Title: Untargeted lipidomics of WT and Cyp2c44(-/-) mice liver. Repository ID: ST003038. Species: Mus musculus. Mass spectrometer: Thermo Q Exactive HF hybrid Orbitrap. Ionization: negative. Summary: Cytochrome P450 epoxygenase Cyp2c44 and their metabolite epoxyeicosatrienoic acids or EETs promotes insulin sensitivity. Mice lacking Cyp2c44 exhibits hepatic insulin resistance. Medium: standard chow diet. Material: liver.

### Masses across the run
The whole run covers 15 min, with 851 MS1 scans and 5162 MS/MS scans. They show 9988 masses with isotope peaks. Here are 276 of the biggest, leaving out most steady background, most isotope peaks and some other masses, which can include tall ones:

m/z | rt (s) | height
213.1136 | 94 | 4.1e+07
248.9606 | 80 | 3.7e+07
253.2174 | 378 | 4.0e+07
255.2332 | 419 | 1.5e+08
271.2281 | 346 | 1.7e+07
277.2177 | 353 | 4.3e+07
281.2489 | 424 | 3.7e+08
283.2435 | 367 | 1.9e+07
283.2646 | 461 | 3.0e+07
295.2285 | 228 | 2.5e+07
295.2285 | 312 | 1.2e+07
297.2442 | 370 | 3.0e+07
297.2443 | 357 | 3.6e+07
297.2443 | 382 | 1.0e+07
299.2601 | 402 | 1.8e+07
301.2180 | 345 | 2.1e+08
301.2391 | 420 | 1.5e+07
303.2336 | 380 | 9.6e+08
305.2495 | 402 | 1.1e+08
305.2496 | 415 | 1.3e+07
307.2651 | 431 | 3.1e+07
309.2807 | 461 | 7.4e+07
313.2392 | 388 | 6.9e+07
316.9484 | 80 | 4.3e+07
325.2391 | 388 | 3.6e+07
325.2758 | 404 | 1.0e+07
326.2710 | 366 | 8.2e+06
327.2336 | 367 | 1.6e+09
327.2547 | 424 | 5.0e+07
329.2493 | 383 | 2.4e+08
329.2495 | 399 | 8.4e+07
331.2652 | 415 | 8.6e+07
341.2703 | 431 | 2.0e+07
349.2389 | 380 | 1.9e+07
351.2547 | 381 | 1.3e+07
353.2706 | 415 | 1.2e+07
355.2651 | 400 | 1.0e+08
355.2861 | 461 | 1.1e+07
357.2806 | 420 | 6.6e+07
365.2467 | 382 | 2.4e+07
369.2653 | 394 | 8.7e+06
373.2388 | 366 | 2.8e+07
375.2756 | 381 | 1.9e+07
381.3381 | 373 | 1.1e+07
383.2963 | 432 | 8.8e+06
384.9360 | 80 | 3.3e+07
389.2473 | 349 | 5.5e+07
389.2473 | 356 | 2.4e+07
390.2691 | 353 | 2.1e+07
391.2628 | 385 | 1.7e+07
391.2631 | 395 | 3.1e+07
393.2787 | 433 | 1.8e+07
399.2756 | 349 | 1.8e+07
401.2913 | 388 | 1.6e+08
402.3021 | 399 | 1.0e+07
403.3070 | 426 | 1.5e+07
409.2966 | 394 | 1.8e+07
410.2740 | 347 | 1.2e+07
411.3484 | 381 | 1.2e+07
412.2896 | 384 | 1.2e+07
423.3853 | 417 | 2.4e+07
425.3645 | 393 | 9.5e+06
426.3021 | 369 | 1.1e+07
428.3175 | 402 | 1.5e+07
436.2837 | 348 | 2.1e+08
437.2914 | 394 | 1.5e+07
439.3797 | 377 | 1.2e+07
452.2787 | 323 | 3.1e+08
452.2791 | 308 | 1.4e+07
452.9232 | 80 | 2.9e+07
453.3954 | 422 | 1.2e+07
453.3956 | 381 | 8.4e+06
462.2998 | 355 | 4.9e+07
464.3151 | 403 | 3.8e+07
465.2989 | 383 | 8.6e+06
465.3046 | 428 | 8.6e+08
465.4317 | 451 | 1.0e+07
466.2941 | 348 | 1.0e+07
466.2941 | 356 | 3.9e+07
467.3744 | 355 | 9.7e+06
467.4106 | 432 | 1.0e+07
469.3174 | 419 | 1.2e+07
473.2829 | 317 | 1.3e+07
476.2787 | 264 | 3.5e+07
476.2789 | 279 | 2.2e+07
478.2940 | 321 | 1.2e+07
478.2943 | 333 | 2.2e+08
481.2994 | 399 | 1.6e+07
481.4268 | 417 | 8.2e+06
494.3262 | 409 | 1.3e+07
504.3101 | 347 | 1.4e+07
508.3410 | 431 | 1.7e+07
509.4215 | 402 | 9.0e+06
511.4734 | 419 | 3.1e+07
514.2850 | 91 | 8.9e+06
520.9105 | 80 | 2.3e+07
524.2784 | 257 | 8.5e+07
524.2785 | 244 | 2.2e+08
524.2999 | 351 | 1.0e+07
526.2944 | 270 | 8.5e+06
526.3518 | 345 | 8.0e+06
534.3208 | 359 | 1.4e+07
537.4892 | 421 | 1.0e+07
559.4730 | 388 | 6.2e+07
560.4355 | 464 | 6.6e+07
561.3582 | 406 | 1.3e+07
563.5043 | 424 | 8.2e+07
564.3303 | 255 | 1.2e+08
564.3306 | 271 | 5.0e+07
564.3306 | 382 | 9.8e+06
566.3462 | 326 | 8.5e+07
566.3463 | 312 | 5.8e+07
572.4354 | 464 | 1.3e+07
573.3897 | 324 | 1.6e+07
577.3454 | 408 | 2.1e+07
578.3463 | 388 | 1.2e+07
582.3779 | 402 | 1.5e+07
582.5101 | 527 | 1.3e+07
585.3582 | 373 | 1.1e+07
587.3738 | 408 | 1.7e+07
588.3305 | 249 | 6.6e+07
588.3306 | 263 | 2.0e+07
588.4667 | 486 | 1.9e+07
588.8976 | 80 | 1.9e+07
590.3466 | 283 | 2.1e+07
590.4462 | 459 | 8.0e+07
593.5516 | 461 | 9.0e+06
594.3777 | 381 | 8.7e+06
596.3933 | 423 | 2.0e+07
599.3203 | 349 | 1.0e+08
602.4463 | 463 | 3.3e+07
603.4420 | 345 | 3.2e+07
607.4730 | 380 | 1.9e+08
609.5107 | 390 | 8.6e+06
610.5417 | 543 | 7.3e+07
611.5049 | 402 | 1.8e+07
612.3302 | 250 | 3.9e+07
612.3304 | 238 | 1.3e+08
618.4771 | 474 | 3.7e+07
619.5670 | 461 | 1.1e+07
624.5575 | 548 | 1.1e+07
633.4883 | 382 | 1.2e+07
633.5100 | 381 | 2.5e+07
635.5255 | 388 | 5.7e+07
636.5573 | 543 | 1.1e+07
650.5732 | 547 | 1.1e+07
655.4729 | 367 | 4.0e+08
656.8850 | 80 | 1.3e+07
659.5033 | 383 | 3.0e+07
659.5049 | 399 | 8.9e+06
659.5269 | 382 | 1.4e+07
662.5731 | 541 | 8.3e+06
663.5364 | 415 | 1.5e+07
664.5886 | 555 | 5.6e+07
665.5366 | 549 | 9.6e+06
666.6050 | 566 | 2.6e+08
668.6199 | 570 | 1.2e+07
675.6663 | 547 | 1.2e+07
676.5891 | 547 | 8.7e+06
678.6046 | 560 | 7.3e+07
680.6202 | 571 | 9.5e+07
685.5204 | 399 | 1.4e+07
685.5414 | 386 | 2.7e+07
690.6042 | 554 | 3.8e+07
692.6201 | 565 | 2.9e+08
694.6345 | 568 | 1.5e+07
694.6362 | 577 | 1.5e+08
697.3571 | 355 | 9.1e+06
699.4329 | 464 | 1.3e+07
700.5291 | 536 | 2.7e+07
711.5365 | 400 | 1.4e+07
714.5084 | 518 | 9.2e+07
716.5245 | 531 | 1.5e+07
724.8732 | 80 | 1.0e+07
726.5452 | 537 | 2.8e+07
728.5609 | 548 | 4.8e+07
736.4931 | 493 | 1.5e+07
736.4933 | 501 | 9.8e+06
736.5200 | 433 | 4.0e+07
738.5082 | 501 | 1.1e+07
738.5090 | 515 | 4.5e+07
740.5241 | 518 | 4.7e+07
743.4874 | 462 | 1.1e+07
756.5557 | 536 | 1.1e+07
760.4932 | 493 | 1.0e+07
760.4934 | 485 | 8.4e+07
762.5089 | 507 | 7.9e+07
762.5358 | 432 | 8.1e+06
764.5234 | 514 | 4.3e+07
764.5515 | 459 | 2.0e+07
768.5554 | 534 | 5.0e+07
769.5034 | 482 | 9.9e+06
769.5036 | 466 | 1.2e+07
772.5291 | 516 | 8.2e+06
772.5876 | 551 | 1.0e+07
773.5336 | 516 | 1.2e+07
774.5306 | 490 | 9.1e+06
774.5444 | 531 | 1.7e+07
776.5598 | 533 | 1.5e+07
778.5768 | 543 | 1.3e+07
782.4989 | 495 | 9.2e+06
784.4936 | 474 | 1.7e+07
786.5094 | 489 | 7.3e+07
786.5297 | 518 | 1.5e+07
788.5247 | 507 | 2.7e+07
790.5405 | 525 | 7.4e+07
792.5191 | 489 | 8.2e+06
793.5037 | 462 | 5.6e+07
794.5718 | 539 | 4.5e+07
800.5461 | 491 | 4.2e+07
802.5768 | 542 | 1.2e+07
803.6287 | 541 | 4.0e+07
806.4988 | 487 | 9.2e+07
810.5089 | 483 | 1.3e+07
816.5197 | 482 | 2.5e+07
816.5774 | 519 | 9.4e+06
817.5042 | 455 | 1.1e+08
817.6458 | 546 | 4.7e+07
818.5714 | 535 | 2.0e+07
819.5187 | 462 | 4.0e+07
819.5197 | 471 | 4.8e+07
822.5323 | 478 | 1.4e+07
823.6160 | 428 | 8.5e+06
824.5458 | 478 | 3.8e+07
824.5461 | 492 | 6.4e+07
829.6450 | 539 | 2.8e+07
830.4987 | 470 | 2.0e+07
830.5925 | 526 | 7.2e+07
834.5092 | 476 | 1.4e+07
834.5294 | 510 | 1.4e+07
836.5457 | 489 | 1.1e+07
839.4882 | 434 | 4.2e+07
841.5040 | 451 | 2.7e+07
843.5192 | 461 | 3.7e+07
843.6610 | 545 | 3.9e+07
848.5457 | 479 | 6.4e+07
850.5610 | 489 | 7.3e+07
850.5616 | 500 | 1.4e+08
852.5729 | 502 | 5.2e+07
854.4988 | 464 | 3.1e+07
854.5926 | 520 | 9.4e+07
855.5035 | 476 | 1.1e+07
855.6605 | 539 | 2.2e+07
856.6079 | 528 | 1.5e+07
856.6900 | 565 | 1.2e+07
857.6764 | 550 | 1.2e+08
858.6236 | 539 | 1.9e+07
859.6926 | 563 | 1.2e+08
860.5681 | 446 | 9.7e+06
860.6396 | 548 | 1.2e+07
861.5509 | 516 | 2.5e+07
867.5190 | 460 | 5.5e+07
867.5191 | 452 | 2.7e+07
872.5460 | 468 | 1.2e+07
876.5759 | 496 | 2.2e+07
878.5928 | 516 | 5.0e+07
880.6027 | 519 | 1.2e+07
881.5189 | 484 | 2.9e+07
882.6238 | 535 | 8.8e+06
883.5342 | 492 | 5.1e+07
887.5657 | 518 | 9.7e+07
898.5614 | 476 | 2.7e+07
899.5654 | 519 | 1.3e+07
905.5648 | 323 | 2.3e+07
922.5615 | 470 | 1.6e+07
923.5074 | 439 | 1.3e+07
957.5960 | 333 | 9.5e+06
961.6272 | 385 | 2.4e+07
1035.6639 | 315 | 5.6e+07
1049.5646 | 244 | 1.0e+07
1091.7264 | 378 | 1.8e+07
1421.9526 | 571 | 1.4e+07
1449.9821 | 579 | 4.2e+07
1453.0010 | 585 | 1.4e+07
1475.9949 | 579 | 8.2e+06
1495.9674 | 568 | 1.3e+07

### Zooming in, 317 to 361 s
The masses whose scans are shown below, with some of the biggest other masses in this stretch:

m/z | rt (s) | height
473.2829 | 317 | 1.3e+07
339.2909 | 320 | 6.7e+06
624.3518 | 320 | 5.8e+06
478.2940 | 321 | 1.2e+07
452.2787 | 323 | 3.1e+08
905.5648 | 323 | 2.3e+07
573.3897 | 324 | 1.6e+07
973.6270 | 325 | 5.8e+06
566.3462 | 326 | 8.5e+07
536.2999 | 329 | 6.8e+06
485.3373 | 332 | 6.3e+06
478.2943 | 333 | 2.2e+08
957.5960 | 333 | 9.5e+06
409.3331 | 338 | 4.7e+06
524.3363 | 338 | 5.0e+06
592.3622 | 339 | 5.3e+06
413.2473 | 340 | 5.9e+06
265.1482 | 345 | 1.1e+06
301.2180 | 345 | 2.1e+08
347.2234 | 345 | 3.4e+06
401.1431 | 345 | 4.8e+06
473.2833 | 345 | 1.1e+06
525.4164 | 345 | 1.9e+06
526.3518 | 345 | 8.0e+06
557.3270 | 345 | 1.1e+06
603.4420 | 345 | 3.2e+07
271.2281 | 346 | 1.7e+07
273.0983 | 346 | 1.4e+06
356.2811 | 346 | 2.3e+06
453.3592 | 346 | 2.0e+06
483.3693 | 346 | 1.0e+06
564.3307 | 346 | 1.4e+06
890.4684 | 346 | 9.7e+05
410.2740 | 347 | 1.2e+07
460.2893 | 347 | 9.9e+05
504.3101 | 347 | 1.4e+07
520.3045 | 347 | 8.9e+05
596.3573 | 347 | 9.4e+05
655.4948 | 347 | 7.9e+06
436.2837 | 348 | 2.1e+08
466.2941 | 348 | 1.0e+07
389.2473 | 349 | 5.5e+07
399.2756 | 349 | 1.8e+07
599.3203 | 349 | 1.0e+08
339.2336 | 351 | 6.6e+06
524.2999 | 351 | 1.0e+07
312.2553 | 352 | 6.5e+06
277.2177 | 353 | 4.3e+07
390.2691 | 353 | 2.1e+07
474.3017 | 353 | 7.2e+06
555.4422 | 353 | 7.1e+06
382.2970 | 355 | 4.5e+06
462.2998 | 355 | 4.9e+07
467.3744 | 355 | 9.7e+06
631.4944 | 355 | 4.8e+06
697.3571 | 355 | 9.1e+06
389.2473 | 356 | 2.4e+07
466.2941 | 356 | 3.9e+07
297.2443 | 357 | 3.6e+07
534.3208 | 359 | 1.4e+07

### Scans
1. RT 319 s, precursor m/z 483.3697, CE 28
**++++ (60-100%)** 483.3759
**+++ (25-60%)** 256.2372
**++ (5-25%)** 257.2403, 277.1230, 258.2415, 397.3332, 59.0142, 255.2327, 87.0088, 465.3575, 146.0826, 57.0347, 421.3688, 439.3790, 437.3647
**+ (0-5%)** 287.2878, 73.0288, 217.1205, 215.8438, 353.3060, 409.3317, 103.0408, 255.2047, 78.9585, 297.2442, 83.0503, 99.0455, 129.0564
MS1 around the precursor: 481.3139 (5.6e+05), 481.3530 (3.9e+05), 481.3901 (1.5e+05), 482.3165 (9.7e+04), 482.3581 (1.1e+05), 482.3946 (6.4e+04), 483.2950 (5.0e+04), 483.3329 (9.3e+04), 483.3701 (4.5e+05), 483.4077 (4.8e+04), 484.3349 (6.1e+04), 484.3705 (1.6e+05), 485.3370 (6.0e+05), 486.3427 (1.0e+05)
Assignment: Precursor loses CO2 to 439.3790, CH2O2 to 437.3647. Small ions: 146.0826 C6H12NO3-, 129.0564 C6H9O3-, 103.0408 C4H7O3-, 99.0455 C5H7O2-, 87.0088 C3H3O3-, 83.0503 C5H7O-, 59.0142 C2H3O2-, 57.0347 C3H5O-.

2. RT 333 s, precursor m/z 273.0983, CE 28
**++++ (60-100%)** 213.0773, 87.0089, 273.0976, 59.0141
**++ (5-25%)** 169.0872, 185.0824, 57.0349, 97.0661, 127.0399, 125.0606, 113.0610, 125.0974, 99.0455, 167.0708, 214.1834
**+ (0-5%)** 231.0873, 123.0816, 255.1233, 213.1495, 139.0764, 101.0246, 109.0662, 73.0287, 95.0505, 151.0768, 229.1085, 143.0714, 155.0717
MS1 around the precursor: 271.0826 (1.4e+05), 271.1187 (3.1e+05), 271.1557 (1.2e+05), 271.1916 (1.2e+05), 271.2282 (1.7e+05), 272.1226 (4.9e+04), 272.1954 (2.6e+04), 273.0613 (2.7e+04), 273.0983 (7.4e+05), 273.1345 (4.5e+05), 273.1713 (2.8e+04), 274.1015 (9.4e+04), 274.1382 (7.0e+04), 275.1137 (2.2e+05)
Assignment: Ion formula C12H17O7-; adduct and structure open.
Fragment ions:
  273.0976 precursor
  231.0873 C10H15O6-
  213.0773 C10H13O5-
  185.0824 C9H13O4-
  169.0872 C9H13O3-
  167.0708 C9H11O3-
  127.0399 C6H7O3-
  125.0974 C8H13O-
  125.0606 C7H9O2-
  123.0816 C8H11O-
  113.0610 C6H9O2-
  99.0455 C5H7O2-
  97.0661 C6H9O-
  87.0089 C3H3O3-
  59.0141 C2H3O2-
  57.0349 C3H5O-

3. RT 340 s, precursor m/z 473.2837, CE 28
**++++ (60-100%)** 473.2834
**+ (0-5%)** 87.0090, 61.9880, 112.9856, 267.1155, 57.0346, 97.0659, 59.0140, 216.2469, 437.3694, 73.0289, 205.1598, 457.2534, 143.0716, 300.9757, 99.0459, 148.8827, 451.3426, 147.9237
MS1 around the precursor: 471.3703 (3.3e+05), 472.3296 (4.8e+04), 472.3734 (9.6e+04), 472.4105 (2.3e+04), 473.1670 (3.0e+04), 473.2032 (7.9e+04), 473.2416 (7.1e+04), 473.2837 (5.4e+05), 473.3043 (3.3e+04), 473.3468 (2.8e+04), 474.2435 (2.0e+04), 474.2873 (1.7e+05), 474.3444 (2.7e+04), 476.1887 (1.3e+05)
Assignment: Small ions: 143.0716 C7H11O3-, 99.0459 C5H7O2-, 97.0659 C6H9O-, 87.0090 C3H3O3-, 59.0140 C2H3O2-, 57.0346 C3H5O-.

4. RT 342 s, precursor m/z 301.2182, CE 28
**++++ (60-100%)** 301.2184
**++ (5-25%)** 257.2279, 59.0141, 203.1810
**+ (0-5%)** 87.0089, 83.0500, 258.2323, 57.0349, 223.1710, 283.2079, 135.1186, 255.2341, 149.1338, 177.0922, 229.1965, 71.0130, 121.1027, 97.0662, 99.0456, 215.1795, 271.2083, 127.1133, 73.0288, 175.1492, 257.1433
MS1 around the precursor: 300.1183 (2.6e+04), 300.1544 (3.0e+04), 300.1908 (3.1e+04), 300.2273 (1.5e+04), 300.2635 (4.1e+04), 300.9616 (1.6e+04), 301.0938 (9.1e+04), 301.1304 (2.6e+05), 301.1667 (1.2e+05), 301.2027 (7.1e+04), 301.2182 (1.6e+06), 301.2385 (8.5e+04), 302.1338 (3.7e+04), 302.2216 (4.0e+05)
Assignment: C20H30O2, [M-H]-: FA 20:5 or an isomer (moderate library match). Belongs to fatty acid.
Fragment ions:
  301.2184 precursor
  257.2279 C19H29-
  203.1810 C15H23-
  135.1186 C10H15-
  83.0500 C5H7O-
  59.0141 C2H3O2-

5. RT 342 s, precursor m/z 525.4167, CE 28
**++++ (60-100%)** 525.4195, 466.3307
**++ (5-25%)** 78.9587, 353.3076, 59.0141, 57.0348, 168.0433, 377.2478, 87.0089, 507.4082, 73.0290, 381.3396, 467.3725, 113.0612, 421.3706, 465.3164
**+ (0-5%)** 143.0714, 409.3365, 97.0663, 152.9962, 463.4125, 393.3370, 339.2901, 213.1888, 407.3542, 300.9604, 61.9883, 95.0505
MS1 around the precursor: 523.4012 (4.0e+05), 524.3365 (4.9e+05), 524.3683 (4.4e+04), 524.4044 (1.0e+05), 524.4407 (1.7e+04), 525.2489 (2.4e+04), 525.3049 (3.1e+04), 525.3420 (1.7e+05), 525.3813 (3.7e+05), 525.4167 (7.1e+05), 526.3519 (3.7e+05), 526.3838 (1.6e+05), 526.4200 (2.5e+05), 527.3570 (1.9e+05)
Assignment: Ion formula probably C31H57O6-.

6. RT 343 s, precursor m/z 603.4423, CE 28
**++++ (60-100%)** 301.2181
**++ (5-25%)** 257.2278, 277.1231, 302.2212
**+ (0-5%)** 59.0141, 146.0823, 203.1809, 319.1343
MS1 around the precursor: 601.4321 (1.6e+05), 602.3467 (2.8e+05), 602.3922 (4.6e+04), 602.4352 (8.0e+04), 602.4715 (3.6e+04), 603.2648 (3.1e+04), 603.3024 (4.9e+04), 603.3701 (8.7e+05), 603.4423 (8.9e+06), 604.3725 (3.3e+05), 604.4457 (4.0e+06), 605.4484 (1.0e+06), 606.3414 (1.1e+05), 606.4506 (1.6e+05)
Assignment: Appears at about the same time as scan 4, and together they fit one molecule, C20H30O2, as [M-H]- there and [2M-H]- here. That would make the ion C40H59O4-.
Fragment ions:
  301.2181 C20H29O2-
  277.1231 C19H17O2-
  257.2278 C19H29-
  59.0141 C2H3O2-

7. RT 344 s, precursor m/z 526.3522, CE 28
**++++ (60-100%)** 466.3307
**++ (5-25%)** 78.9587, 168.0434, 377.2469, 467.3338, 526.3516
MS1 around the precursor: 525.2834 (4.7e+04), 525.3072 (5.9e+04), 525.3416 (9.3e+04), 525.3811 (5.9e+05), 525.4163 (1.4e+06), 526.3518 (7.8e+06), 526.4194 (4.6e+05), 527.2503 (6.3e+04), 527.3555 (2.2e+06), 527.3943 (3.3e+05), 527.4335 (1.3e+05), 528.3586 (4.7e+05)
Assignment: Ion formula C25H53NO8P-; adduct and structure open. Class: Glycerophospholipids.
Fragment ions:
  526.3516 precursor
  466.3307 C23H49NO6P-
  377.2469 C19H38O5P-
  168.0434 C4H11NO4P-
  78.9587 O3P-

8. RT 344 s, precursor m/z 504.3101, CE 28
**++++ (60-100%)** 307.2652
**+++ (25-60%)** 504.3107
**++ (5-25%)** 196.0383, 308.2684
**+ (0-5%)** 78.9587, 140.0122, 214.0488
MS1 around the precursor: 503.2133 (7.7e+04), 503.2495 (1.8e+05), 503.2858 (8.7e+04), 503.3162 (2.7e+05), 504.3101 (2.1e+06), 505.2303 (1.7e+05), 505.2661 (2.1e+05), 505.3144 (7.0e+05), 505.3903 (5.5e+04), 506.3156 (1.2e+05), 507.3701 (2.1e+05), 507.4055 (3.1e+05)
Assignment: [M-H]- of LPE 20:2, C25H48NO7P (rule-based lipid annotation). Double-bond position and branching are not determined.
Fragment ions:
  504.3107 precursor
  307.2652 C20H35O2-
  196.0383 C5H11NO5P-
  78.9587 O3P-

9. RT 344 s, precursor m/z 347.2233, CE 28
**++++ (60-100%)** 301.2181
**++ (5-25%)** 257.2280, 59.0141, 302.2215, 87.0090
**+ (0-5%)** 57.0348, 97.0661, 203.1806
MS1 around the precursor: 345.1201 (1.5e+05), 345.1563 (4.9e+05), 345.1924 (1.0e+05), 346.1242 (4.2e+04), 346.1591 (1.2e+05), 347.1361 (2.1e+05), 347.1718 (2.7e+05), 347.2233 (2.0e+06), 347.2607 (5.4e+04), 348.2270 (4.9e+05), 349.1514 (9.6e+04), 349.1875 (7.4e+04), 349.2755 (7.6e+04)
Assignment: Ion formula C21H31O4-; adduct and structure open. Class: Fatty Acyls.
Fragment ions:
  301.2181 C20H29O2-
  257.2280 C19H29-
  87.0090 C3H3O3-
  59.0141 C2H3O2-

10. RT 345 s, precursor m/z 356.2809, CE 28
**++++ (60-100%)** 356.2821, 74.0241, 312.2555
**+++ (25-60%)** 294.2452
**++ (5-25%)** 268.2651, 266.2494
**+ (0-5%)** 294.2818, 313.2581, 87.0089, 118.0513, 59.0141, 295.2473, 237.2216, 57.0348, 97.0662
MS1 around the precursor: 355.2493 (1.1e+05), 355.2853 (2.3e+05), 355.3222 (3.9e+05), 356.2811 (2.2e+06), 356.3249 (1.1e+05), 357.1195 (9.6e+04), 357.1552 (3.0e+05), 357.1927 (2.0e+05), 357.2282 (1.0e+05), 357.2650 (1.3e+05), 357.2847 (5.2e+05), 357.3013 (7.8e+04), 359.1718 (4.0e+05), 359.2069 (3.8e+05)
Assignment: Likely Thr-C16:0, CCCCCCCCCCCCCCCC(=O)NC(C(=O)O)C(C)O or a close isomer (C20H39NO4, [M-H]-).
Fragment ions:
  356.2821 precursor
  312.2555 C18H34NO3-
  294.2818 C19H36NO-
  294.2452 C18H32NO2-
  268.2651 C17H34NO-
  266.2494 C17H32NO-
  87.0089 C3H3O3-
  74.0241 C2H4NO2-

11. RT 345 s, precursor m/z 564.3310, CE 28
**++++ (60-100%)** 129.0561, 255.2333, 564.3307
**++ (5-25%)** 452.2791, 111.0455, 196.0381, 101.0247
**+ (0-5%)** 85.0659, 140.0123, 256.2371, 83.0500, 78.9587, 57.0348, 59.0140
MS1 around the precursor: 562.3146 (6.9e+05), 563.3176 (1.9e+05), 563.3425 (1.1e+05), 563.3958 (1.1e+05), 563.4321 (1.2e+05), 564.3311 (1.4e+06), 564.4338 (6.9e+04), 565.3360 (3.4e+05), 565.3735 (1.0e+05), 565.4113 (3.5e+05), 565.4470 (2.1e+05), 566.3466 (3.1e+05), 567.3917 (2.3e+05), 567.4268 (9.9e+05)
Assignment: Tentatively the lipid LPE 20:2 (C25H48NO7P, [M+CH3COO]-). Another ion of the same compound would help confirm this.
Fragment ions:
  564.3307 precursor
  452.2791 C21H43NO7P-
  255.2333 C16H31O2-
  196.0381 C5H11NO5P-
  140.0123 C2H7NO4P-
  129.0561 C6H9O3-
  111.0455 C6H7O2-
  101.0247 C4H5O3-
  85.0659 C5H9O-
  83.0500 C5H7O-
  78.9587 O3P-

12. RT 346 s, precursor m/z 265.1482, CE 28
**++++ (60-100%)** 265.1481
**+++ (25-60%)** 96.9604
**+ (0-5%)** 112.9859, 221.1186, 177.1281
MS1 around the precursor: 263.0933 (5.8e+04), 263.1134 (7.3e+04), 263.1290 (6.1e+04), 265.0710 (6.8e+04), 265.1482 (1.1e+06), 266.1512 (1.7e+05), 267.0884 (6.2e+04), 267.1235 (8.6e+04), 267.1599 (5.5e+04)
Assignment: Ion C12H25O4S-, likely [M-H]- of C12H26O4S; structure open.
Fragment ions:
  265.1481 precursor
  96.9604 HO4S-

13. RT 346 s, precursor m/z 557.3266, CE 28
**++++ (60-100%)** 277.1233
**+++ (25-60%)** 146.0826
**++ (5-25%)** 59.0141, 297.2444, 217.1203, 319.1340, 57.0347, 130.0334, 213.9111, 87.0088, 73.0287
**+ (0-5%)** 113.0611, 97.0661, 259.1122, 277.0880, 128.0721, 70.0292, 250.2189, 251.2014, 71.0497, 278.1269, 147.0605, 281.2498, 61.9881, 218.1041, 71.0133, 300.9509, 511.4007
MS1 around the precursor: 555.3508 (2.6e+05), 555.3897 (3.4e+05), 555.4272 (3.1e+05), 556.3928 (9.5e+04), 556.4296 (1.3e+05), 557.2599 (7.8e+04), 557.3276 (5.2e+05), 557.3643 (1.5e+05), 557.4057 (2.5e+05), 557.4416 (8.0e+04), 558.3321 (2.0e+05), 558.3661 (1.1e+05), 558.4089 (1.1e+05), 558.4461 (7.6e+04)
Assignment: Small ions: 146.0826 C6H12NO3-, 87.0088 C3H3O3-, 59.0141 C2H3O2-, 57.0347 C3H5O-. The spectrum may be mixed.

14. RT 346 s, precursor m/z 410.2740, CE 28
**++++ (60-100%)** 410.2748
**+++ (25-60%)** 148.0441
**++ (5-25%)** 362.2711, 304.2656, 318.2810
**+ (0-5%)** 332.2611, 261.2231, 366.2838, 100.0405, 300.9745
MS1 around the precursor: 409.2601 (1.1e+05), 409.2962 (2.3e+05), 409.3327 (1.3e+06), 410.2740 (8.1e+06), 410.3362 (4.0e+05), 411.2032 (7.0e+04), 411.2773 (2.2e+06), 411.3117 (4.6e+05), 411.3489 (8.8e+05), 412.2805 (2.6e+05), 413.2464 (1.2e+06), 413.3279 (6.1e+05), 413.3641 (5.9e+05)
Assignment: Probably FA 18:2 amide of methionine, C23H41NO3S, as [M-H]-.
Fragment ions:
  410.2748 precursor
  362.2711 C22H36NO3-
  318.2810 C21H36NO-
  304.2656 C20H34NO-
  148.0441 C5H10NO2S-

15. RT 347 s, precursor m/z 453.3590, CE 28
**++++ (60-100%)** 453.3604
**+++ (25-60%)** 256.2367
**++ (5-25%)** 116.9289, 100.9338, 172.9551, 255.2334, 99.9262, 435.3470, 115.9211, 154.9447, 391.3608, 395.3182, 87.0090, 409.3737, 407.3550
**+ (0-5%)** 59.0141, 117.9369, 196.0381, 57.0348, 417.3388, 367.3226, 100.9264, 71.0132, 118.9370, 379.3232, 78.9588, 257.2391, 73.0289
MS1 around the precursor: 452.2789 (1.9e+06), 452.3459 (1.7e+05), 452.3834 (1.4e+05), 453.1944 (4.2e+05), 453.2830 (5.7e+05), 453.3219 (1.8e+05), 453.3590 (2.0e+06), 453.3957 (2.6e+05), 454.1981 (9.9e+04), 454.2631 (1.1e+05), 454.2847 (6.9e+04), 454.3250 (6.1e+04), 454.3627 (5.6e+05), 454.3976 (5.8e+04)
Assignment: Ion formula probably C27H49O5-. A better scan would help confirm this.

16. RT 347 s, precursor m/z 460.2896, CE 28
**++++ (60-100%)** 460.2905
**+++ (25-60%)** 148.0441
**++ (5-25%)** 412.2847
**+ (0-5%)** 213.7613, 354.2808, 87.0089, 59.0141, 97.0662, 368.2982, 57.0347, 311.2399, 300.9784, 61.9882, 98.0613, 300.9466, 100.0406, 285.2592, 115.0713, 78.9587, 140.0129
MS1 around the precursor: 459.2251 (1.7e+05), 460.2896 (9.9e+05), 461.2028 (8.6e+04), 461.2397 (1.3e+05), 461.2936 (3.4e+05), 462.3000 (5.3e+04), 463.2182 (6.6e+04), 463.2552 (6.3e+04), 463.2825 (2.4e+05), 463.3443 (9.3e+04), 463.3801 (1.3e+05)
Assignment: Ion C27H42NO3S-, likely [M-H]- of C27H43NO3S; structure open. Class: Carboxylic acids and derivatives.
Fragment ions:
  460.2905 precursor
  412.2847 C26H38NO3-
  354.2808 C24H36NO-
  148.0441 C5H10NO2S-
  97.0662 C6H9O-
  87.0089 C3H3O3-
  59.0141 C2H3O2-
  57.0347 C3H5O-

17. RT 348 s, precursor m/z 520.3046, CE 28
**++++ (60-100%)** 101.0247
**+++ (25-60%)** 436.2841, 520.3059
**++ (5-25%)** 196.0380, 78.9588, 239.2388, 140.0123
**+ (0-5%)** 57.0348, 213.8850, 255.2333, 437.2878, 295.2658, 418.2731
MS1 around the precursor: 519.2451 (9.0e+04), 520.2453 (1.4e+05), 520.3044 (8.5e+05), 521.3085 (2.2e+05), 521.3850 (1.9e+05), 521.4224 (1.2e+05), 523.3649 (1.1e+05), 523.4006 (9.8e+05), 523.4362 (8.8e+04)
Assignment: C25H47NO8P- fits the precursor's mass; [M-H]- of C25H48NO8P. Structure not assigned.
Fragment ions:
  520.3059 precursor
  436.2841 C21H43NO6P-
  239.2388 C16H31O-
  196.0380 C5H11NO5P-
  140.0123 C2H7NO4P-
  101.0247 C4H5O3-
  78.9588 O3P-
  57.0348 C3H5O-

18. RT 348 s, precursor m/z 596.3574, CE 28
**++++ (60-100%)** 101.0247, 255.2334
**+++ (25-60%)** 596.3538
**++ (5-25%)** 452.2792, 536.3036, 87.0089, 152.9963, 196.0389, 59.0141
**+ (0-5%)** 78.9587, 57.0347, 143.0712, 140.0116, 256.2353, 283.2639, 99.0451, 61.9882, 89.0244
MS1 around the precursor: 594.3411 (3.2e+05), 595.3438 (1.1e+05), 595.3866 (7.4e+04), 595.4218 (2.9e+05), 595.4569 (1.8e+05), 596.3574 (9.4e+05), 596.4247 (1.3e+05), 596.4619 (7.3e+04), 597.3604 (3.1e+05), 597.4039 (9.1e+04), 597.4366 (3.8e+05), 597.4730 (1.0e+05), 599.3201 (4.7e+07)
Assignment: Candidate ion formulas, none certain: C28H55NO10P- 0.89. Assuming C28H55NO10P-: assigned product ions: 452.2792 C21H43NO7P-, 255.2334 C16H31O2-, 196.0389 C5H11NO5P-, 152.9963 C3H6O5P-, 101.0247 C4H5O3-, 87.0089 C3H3O3-, 78.9587 O3P-, 59.0141 C2H3O2-, 57.0347 C3H5O-.

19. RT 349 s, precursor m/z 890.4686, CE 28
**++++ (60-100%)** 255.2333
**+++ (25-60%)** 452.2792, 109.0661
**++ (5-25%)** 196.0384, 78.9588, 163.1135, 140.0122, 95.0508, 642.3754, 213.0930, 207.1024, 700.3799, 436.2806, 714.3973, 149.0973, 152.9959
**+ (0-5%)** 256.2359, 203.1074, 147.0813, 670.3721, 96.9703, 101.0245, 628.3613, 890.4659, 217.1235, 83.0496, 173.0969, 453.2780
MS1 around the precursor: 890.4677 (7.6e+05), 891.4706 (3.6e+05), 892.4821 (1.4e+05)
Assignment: Small ions: 163.1135 C11H15O-, 149.0973 C10H13O-, 109.0661 C7H9O-, 95.0508 C6H7O-.

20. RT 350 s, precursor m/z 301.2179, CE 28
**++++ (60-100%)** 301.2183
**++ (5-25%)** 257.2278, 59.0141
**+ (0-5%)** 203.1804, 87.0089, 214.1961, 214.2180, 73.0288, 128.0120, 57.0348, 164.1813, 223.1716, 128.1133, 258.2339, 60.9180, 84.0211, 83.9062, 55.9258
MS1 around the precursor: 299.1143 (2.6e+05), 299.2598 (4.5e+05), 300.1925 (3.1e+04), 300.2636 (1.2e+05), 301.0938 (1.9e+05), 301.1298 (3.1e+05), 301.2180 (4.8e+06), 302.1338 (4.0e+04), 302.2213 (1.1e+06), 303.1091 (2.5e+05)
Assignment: Ion C20H29O2-, likely [M-H]- of C20H30O2; structure open. Another ion of the same compound would help confirm this.
Fragment ions:
  301.2183 precursor
  257.2278 C19H29-
  223.1716 C14H23O2-
  203.1804 C15H23-
  73.0288 C3H5O2-
  59.0141 C2H3O2-
  57.0348 C3H5O-

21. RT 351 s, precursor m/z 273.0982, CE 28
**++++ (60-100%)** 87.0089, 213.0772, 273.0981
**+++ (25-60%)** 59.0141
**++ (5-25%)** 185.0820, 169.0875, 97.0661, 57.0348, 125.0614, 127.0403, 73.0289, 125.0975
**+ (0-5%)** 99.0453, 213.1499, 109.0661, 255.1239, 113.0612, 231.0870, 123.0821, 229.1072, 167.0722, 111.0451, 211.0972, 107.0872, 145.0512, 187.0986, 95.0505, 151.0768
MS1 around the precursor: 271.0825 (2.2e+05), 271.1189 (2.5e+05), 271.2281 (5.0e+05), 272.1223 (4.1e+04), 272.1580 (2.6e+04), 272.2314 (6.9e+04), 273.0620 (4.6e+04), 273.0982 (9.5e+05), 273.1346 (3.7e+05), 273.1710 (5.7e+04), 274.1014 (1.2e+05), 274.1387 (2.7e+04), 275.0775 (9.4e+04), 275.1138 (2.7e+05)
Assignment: Ion formula C12H17O7-; adduct and structure open.
Fragment ions:
  273.0981 precursor
  213.0772 C10H13O5-
  185.0820 C9H13O4-
  169.0875 C9H13O3-
  127.0403 C6H7O3-
  125.0975 C8H13O-
  125.0614 C7H9O2-
  109.0661 C7H9O-
  99.0453 C5H7O2-
  97.0661 C6H9O-
  87.0089 C3H3O3-
  73.0289 C3H5O2-
  59.0141 C2H3O2-
  57.0348 C3H5O-

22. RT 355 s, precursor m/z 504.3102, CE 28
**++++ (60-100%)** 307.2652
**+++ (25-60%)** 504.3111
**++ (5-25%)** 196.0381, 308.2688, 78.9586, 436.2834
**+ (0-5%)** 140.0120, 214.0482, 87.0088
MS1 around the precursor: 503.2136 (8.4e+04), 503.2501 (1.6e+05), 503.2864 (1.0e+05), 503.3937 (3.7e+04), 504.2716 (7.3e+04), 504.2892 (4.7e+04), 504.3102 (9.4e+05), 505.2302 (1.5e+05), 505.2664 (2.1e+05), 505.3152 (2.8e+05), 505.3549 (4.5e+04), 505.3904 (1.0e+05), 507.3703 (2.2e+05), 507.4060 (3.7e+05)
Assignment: Appears at about the same time as scan 11, and together they fit one molecule, C25H48NO7P, as [M+CH3COO]- there and [M-H]- here. LPE 20:2, C25H48NO7P, [M-H]-; lysophosphatidylethanolamine by its class-specific fragments.
Fragment ions:
  504.3111 precursor
  436.2834 C21H43NO6P-
  307.2652 C20H35O2-
  196.0381 C5H11NO5P-
  78.9586 O3P-

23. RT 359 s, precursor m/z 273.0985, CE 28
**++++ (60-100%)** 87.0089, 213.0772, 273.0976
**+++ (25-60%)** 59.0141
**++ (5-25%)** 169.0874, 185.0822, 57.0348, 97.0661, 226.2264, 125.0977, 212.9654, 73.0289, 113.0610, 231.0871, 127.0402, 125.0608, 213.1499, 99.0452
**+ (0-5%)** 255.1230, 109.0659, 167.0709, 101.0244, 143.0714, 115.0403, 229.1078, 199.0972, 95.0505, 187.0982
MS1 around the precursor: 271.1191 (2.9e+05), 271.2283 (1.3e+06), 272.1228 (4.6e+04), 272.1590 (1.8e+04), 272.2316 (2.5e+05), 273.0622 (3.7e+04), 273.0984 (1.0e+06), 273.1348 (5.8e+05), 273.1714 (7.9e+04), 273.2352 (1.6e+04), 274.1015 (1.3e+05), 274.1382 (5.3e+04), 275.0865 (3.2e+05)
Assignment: Ion formula C12H17O7-; adduct and structure open.
Fragment ions:
  273.0976 precursor
  231.0871 C10H15O6-
  213.0772 C10H13O5-
  185.0822 C9H13O4-
  169.0874 C9H13O3-
  167.0709 C9H11O3-
  127.0402 C6H7O3-
  125.0977 C8H13O-
  125.0608 C7H9O2-
  113.0610 C6H9O2-
  109.0659 C7H9O-
  99.0452 C5H7O2-
  97.0661 C6H9O-
  87.0089 C3H3O3-
  73.0289 C3H5O2-
  59.0141 C2H3O2-
  57.0348 C3H5O-

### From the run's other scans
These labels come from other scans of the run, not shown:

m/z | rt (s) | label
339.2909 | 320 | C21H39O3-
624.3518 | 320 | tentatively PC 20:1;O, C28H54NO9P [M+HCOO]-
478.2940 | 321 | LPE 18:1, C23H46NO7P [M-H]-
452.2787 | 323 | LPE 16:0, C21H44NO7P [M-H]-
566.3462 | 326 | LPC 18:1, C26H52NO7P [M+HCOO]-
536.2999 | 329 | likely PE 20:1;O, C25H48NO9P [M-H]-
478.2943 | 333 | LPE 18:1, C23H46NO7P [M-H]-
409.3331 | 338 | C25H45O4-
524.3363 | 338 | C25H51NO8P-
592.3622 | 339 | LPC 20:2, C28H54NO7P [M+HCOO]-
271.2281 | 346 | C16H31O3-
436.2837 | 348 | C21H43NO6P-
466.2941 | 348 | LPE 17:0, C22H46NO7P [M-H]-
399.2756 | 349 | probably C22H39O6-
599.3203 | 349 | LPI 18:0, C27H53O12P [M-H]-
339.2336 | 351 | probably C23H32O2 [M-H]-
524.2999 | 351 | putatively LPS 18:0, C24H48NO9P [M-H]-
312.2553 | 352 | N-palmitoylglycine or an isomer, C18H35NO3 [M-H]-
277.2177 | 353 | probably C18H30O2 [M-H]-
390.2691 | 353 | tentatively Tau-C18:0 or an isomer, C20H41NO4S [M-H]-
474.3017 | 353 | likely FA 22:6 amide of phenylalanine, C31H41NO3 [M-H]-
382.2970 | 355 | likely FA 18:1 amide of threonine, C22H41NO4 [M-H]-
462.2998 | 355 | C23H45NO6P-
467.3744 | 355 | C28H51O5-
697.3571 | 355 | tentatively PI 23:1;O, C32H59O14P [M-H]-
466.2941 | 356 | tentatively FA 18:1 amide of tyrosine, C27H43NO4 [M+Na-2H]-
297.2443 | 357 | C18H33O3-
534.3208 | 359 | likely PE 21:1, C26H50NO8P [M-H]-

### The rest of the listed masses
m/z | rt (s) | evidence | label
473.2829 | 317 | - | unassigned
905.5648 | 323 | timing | probably [2M-H]- of the molecule that gives 452.2787 (LPE 16:0)
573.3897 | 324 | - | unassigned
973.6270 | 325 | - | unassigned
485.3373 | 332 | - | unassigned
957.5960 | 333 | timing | probably [2M-H]- of the molecule that gives 478.2943 (LPE 18:1)
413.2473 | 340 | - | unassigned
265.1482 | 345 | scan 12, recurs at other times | probably C12H26O4S [M-H]- (perhaps background, or a peak's tail)
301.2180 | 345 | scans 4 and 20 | tentatively FA 20:5 or an isomer, C20H30O2 [M-H]-
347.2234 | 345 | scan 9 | C21H31O4-
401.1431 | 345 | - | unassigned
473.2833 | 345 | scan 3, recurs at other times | unassigned (perhaps background, or a peak's tail)
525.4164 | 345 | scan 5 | tentatively C31H57O6-
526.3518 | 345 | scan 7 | C25H53NO8P-
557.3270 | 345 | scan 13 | unassigned
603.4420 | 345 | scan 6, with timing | probably [2M-H]- of the molecule that gives 301.2180 (tentatively FA 20:5 or an isomer)
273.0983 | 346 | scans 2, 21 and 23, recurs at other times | C12H17O7- (perhaps background, or a peak's tail)
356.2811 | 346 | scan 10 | likely Thr-C16:0 or an isomer, C20H39NO4 [M-H]-
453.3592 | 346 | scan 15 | tentatively C27H49O5-
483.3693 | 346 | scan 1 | unassigned
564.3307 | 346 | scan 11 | tentatively LPE 20:2, C25H48NO7P [M+CH3COO]-
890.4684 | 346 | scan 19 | unassigned
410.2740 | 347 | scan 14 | likely FA 18:2 amide of methionine, C23H41NO3S [M-H]-
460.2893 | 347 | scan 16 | probably C27H43NO3S [M-H]-
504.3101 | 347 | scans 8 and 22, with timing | probably [M-H]- of the molecule that gives 564.3307 (tentatively LPE 20:2)
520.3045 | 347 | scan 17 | probably C25H48NO8P [M-H]-
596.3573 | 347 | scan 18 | unassigned
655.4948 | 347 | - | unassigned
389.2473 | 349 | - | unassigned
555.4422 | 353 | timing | probably [2M-H]- of the molecule that gives 277.2177 (C18H30O2)
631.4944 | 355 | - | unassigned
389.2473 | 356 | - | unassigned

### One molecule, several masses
- At 323 s, 2 masses probably come from one molecule, LPE 16:0 (C21H44NO7P): 452.2787 [M-H]- and 905.5648 [2M-H]-.
- At 333 s, 2 masses probably come from one molecule, LPE 18:1 (C23H46NO7P): 478.2943 [M-H]- and 957.5960 [2M-H]-.
- At 345 s, 2 masses probably come from one molecule, tentatively FA 20:5 or an isomer (C20H30O2): 301.2180 [M-H]- and 603.4420 [2M-H]-.
- At 346 s, 2 masses probably come from one molecule, tentatively LPE 20:2 (C25H48NO7P): 564.3307 [M+CH3COO]- and 504.3101 [M-H]-.
- At 353 s, 2 masses probably come from one molecule, C18H30O2: 277.2177 [M-H]- and 555.4422 [2M-H]-.